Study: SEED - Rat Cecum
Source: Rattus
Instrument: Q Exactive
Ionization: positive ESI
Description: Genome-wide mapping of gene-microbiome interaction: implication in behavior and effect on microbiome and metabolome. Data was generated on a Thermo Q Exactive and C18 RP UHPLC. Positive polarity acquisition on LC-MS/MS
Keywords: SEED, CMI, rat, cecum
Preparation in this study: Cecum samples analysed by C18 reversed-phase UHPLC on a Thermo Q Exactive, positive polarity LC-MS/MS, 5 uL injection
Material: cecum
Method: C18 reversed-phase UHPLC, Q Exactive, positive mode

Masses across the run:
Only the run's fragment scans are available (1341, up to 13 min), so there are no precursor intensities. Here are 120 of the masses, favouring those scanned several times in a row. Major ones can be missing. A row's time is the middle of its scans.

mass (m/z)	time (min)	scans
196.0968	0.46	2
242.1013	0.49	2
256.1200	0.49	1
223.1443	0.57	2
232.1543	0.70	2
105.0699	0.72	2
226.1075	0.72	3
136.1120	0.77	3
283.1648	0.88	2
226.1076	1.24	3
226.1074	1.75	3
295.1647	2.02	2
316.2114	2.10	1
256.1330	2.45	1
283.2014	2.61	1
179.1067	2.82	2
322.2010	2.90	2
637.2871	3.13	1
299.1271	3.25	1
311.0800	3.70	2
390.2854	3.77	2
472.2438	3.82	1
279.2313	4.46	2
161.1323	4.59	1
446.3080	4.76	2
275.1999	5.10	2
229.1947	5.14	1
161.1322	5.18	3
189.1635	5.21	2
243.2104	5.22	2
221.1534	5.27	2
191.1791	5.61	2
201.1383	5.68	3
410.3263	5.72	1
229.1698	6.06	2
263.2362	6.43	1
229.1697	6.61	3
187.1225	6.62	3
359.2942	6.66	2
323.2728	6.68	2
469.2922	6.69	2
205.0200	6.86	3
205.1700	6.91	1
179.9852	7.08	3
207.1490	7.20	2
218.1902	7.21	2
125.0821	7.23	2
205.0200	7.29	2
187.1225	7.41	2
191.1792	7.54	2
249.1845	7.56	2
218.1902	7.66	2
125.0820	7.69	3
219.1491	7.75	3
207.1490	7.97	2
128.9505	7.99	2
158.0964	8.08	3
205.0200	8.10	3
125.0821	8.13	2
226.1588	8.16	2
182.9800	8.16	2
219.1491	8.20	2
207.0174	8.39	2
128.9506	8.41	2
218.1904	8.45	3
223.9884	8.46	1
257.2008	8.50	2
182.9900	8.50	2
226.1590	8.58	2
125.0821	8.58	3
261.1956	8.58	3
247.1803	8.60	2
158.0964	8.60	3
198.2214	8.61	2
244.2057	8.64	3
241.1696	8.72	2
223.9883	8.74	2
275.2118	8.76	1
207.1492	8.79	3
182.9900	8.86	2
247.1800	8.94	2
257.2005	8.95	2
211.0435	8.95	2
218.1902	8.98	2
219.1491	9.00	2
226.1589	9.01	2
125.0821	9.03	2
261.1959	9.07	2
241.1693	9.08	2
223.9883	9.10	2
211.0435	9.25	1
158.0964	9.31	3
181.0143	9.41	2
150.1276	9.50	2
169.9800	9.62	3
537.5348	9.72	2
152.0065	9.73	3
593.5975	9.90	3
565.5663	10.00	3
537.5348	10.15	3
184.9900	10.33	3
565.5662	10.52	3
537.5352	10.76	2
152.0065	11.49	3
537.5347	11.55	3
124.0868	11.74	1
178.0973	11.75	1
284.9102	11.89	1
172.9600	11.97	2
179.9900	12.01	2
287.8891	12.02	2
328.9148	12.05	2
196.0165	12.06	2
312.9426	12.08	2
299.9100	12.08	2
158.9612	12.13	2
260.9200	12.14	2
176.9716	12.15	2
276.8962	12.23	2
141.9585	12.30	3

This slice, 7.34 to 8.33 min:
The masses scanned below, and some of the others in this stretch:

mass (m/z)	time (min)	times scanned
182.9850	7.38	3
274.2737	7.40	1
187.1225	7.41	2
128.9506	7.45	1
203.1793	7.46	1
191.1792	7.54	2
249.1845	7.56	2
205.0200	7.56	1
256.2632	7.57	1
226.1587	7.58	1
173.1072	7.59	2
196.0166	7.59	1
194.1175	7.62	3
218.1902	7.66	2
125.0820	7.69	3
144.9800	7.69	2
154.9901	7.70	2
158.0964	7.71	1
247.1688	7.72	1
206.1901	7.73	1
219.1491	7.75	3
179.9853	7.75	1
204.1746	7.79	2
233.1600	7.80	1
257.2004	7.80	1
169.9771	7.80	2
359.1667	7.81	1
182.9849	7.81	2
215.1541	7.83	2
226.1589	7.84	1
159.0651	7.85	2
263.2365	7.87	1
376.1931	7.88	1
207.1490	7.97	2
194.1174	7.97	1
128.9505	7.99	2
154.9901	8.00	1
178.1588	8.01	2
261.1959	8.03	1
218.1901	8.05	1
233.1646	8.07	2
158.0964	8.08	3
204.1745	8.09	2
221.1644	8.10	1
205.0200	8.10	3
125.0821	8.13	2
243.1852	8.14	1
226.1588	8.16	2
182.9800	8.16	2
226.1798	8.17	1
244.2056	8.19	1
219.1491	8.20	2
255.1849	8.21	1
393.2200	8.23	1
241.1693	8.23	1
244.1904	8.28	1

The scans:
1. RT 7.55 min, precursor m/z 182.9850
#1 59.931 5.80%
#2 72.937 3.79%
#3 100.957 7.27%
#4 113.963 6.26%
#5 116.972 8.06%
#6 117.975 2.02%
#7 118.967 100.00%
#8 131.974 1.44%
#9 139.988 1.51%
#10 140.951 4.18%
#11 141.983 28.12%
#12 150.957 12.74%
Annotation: Reads as inorganic or metal-containing ion. Confidence 0.80.

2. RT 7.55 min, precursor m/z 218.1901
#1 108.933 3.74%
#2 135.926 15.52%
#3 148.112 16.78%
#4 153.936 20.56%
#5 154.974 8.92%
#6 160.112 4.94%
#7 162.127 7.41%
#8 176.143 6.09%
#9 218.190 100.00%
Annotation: Composition C15H24N+; not identified further. This scan alone may not settle the call.

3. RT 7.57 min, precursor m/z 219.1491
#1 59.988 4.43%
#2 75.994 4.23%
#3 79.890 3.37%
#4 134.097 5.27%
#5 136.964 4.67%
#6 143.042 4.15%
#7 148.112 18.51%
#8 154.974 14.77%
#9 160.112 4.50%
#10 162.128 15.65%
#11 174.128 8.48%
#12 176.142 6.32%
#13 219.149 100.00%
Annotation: Ion C13H19N2O+, likely [M+H]+ of C13H18N2O; structure open. Confidence 0.82.
Fragment ions: 134.097: C9H12N+ (loss of C4H7NO) | 148.112: C10H14N+ (loss of C3H5NO) | 160.112: C11H14N+ (loss of C2H5NO) | 162.128: C11H16N+ (loss of C2H3NO) | 174.128: C12H16N+ (loss of CH3NO) | 176.142: C12H18N+ (loss of HNCO) | 219.149: C13H19N2O+ (precursor)

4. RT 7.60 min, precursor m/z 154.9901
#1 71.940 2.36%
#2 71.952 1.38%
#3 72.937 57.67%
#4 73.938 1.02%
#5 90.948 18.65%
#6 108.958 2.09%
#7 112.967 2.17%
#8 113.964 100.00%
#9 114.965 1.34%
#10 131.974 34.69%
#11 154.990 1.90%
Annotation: Reads as inorganic or metal-containing ion. Confidence 0.80.

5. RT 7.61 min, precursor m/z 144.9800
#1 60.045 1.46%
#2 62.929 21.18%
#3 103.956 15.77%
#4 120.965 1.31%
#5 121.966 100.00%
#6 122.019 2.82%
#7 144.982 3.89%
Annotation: Reads as inorganic or metal-containing ion. This scan alone may not settle the call. Confidence 0.78.

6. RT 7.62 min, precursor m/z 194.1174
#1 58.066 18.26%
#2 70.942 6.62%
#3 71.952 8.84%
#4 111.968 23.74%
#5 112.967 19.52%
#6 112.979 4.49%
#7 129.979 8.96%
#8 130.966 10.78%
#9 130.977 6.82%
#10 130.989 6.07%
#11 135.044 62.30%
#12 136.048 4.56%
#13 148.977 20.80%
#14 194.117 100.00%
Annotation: Ion C11H16NO2+, likely [M]+ of C11H16NO2; structure open.

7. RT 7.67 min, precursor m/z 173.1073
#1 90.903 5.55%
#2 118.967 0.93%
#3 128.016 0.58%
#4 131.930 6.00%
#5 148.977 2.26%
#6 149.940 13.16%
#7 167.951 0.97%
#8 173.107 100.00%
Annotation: Reads as inorganic or metal-containing ion. Confidence 0.80.

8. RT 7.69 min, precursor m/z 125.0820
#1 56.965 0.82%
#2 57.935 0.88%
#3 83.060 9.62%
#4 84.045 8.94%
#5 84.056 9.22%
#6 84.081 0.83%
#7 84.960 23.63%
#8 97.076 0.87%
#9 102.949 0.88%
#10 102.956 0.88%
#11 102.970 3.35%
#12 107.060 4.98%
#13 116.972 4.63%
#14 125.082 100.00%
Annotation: Tentative composition C5H9N4+.

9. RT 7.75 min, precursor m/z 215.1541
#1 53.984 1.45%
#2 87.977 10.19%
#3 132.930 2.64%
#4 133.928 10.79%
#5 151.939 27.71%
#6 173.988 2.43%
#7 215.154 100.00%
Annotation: Reads as inorganic or metal-containing ion. Confidence 0.80.

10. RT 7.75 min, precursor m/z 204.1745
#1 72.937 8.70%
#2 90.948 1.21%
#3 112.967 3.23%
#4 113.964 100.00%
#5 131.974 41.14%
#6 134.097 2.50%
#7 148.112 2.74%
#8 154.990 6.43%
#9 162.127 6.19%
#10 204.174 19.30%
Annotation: Composition C14H22N+; not identified further. Another ion of the same compound would help confirm this. Some main peaks are unassigned, so the spectrum may be mixed.

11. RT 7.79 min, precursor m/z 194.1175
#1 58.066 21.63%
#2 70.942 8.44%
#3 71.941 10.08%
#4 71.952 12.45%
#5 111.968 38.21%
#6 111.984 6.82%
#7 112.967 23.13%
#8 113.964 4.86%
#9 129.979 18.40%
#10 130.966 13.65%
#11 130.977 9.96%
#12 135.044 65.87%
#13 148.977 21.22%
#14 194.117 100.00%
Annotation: Ion C11H16NO2+, likely [M]+ of C11H16NO2; structure open.

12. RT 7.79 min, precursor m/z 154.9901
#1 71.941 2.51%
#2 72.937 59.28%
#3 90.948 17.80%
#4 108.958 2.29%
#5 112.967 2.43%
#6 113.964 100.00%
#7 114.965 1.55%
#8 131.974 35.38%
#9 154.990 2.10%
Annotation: Reads as inorganic or metal-containing ion. Confidence 0.80.

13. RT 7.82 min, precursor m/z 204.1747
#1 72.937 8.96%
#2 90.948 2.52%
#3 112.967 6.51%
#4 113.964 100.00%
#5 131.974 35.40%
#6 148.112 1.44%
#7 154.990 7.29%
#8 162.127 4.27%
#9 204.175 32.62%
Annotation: Tentative composition C14H22N+. Another ion of the same compound would help confirm this. Some main peaks are unassigned, so the spectrum may be mixed.

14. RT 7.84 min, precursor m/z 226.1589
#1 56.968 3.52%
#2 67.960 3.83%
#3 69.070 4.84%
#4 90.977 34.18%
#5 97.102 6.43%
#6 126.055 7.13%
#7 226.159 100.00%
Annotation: Low-mass fragments fit 97.102 C7H13+, 69.070 C5H9+.

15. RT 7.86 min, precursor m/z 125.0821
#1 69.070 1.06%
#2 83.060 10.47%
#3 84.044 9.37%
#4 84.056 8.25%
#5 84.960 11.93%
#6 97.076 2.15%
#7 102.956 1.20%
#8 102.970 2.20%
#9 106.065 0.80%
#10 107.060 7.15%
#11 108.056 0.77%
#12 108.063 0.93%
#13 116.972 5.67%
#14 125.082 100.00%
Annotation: Tentative composition C5H9N4+.

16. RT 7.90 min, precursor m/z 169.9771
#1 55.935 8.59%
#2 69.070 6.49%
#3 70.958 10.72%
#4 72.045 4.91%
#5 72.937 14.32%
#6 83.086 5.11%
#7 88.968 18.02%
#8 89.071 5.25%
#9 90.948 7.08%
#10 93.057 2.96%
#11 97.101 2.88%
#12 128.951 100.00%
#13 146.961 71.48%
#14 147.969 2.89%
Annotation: Reads as inorganic or metal-containing ion. Confidence 0.80.

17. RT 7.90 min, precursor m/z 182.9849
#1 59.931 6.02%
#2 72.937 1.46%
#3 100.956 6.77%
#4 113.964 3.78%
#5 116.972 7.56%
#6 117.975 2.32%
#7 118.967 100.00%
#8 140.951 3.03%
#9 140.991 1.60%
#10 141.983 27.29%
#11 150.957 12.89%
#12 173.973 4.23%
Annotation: Reads as inorganic or metal-containing ion. Confidence 0.80.

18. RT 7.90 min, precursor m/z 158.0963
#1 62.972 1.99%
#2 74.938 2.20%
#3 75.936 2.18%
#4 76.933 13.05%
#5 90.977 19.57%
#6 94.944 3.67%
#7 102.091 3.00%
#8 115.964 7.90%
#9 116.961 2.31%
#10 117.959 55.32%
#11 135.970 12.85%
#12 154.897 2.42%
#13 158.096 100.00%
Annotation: Reads as inorganic or metal-containing ion. Confidence 0.80.

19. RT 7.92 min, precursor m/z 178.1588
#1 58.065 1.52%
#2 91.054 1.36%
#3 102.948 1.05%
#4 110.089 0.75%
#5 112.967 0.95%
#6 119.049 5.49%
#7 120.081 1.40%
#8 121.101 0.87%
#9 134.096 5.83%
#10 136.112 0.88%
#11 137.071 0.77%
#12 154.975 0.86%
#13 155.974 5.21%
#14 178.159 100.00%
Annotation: Tentative composition C12H20N+.

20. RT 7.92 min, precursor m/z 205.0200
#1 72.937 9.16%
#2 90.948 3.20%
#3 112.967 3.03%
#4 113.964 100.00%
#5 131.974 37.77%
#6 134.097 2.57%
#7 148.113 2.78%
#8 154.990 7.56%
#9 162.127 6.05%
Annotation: Reads as inorganic or metal-containing ion. Confidence 0.80.

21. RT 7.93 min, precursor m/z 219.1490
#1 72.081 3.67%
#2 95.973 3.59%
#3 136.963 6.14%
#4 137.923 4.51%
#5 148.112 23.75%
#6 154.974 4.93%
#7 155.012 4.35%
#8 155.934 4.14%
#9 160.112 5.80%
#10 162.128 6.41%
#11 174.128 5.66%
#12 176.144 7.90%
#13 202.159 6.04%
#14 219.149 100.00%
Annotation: Ion C13H19N2O+, likely [M+H]+ of C13H18N2O; structure open. Confidence 0.82.
Fragment ions: 72.081: C4H10N+ (loss of C9H9NO) | 148.112: C10H14N+ (loss of C3H5NO) | 160.112: C11H14N+ (loss of C2H5NO) | 162.128: C11H16N+ (loss of C2H3NO) | 174.128: C12H16N+ (loss of CH3NO) | 176.144: C12H18N+ (loss of HNCO) | 219.149: C13H19N2O+ (precursor)

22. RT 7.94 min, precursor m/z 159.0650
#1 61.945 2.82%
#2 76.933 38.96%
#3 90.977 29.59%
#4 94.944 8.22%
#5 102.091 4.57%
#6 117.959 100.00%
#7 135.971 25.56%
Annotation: Reads as inorganic or metal-containing ion. Confidence 0.80.

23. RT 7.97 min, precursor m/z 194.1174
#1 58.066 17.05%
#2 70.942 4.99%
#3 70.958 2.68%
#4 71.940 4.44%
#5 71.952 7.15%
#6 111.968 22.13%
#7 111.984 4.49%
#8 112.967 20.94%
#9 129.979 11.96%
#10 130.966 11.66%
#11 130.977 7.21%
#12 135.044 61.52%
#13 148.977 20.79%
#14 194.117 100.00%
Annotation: Ion C11H16NO2+, likely [M]+ of C11H16NO2; structure open.

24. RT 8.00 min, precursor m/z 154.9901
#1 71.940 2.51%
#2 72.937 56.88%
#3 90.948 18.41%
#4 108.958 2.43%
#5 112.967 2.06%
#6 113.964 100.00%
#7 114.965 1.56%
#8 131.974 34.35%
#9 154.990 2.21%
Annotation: Reads as inorganic or metal-containing ion. Confidence 0.80.

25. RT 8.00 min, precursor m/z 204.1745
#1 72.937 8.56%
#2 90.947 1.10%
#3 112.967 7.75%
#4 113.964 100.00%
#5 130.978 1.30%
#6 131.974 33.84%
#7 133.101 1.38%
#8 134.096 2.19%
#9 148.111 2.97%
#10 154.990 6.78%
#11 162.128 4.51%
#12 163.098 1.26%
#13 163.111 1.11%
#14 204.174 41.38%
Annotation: Tentative composition C14H22N+. Another ion of the same compound would help confirm this. Some main peaks are unassigned, so the spectrum may be mixed.

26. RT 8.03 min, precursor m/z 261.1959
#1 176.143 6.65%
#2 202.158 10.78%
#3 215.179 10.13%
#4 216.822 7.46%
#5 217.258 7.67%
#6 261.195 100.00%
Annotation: Tentative composition C16H25N2O+. This scan alone may not settle the call.

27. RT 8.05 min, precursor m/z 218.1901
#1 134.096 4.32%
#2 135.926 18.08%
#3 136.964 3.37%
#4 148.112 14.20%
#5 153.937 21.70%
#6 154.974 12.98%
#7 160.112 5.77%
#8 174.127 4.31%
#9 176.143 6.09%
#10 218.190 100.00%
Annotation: Tentative composition C15H24N+.

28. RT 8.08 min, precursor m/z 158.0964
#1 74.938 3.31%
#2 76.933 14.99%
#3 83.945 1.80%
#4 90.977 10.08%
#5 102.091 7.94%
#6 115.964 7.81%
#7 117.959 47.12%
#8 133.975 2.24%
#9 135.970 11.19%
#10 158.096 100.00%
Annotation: Reads as inorganic or metal-containing ion. Confidence 0.80.

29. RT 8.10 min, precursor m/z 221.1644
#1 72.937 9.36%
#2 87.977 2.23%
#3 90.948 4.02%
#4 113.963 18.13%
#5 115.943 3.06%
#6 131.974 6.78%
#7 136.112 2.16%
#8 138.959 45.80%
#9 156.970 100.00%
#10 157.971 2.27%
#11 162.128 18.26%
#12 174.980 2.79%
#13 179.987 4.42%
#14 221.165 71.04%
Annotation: Reads as inorganic or metal-containing ion. Confidence 0.80.

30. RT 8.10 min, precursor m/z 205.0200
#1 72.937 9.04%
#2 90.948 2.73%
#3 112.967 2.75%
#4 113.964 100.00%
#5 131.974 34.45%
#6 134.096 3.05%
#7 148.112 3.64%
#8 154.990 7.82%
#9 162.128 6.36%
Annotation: Reads as inorganic or metal-containing ion. Confidence 0.80.

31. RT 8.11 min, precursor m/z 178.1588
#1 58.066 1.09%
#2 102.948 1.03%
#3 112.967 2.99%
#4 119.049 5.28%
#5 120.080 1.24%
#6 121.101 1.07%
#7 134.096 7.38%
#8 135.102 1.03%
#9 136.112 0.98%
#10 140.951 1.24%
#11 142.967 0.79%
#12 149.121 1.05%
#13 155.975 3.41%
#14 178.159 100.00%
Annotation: Ion C12H20N+, likely [M+H]+ of C12H19N; structure open.

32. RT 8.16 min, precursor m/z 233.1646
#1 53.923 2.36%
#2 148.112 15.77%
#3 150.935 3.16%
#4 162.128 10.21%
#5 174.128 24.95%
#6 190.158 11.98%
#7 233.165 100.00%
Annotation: Ion C14H21N2O+, likely [M+H]+ of C14H20N2O; structure open. Confidence 0.80.
Fragment ions: 148.112: C10H14N+ (loss of C4H7NO) | 162.128: C11H16N+ (loss of C3H5NO) | 174.128: C12H16N+ (loss of C2H5NO) | 190.158: C13H20N+ (loss of HNCO) | 233.165: C14H21N2O+ (precursor)

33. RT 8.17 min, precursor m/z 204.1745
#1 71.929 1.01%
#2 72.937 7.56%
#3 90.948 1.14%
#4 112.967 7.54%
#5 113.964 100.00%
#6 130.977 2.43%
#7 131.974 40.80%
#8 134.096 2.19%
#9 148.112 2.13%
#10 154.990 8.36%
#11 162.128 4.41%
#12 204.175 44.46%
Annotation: Composition C14H22N+; not identified further. Another ion of the same compound would help confirm this. Some main peaks are unassigned, so the spectrum may be mixed.

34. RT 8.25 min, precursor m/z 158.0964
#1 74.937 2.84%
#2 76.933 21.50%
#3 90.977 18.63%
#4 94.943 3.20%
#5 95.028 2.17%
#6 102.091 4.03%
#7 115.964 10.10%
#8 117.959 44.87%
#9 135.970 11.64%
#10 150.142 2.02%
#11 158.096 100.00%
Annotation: Reads as inorganic or metal-containing ion. Confidence 0.80.

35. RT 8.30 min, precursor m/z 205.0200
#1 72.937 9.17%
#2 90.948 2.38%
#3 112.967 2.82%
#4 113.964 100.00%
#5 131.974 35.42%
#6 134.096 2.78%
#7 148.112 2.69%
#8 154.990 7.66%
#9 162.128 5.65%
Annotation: Reads as inorganic or metal-containing ion. Confidence 0.80.

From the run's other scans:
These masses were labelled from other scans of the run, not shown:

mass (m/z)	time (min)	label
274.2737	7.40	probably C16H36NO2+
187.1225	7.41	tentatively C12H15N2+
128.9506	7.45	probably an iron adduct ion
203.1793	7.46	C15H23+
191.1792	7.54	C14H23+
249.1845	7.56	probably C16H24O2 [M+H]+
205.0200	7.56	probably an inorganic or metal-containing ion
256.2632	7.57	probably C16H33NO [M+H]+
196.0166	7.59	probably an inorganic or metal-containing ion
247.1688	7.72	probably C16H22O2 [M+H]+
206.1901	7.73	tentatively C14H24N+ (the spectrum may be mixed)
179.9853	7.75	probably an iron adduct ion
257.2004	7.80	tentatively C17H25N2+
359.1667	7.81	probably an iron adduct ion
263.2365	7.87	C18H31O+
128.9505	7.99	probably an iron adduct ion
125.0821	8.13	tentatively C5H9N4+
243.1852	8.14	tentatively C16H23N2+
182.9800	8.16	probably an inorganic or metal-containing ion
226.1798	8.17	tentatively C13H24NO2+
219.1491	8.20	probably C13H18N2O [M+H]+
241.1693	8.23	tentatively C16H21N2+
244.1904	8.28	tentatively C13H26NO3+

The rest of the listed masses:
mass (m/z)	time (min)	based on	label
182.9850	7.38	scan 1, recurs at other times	probably an inorganic or metal-containing ion (perhaps background, or a peak's tail)
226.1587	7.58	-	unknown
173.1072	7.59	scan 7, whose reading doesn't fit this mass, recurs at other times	unknown (perhaps background, or a peak's tail)
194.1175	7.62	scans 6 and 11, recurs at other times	probably C11H16NO2 [M]+ (perhaps background, or a peak's tail)
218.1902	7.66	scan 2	probably C15H24N+
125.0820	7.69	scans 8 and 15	tentatively C5H9N4+
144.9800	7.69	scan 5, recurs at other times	probably an inorganic or metal-containing ion (perhaps background, or a peak's tail)
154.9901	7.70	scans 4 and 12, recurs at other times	probably an inorganic or metal-containing ion (perhaps background, or a peak's tail)
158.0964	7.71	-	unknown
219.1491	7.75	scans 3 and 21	probably C13H18N2O [M+H]+
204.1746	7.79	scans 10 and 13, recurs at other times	probably C14H22N+ (the spectrum may be mixed) (perhaps background, or a peak's tail)
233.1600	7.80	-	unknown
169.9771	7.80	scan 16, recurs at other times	probably an inorganic or metal-containing ion (perhaps background, or a peak's tail)
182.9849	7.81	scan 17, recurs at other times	probably an inorganic or metal-containing ion (perhaps background, or a peak's tail)
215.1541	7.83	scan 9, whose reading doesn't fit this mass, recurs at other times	unknown (perhaps background, or a peak's tail)
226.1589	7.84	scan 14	unknown
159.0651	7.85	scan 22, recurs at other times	probably an inorganic or metal-containing ion (perhaps background, or a peak's tail)
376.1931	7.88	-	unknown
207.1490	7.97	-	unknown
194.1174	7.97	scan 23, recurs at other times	probably C11H16NO2 [M]+ (perhaps background, or a peak's tail)
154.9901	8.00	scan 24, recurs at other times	probably an inorganic or metal-containing ion (perhaps background, or a peak's tail)
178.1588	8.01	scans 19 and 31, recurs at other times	probably C12H19N [M+H]+ (perhaps background, or a peak's tail)
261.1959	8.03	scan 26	tentatively C16H25N2O+
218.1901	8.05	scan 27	tentatively C15H24N+
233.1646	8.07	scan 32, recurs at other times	probably C14H20N2O [M+H]+ (perhaps background, or a peak's tail)
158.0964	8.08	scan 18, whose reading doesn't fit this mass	unknown
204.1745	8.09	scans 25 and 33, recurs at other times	tentatively C14H22N+ (the spectrum may be mixed) (perhaps background, or a peak's tail)
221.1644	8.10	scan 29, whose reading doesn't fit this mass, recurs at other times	unknown (perhaps background, or a peak's tail)
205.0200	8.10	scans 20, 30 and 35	probably an inorganic or metal-containing ion
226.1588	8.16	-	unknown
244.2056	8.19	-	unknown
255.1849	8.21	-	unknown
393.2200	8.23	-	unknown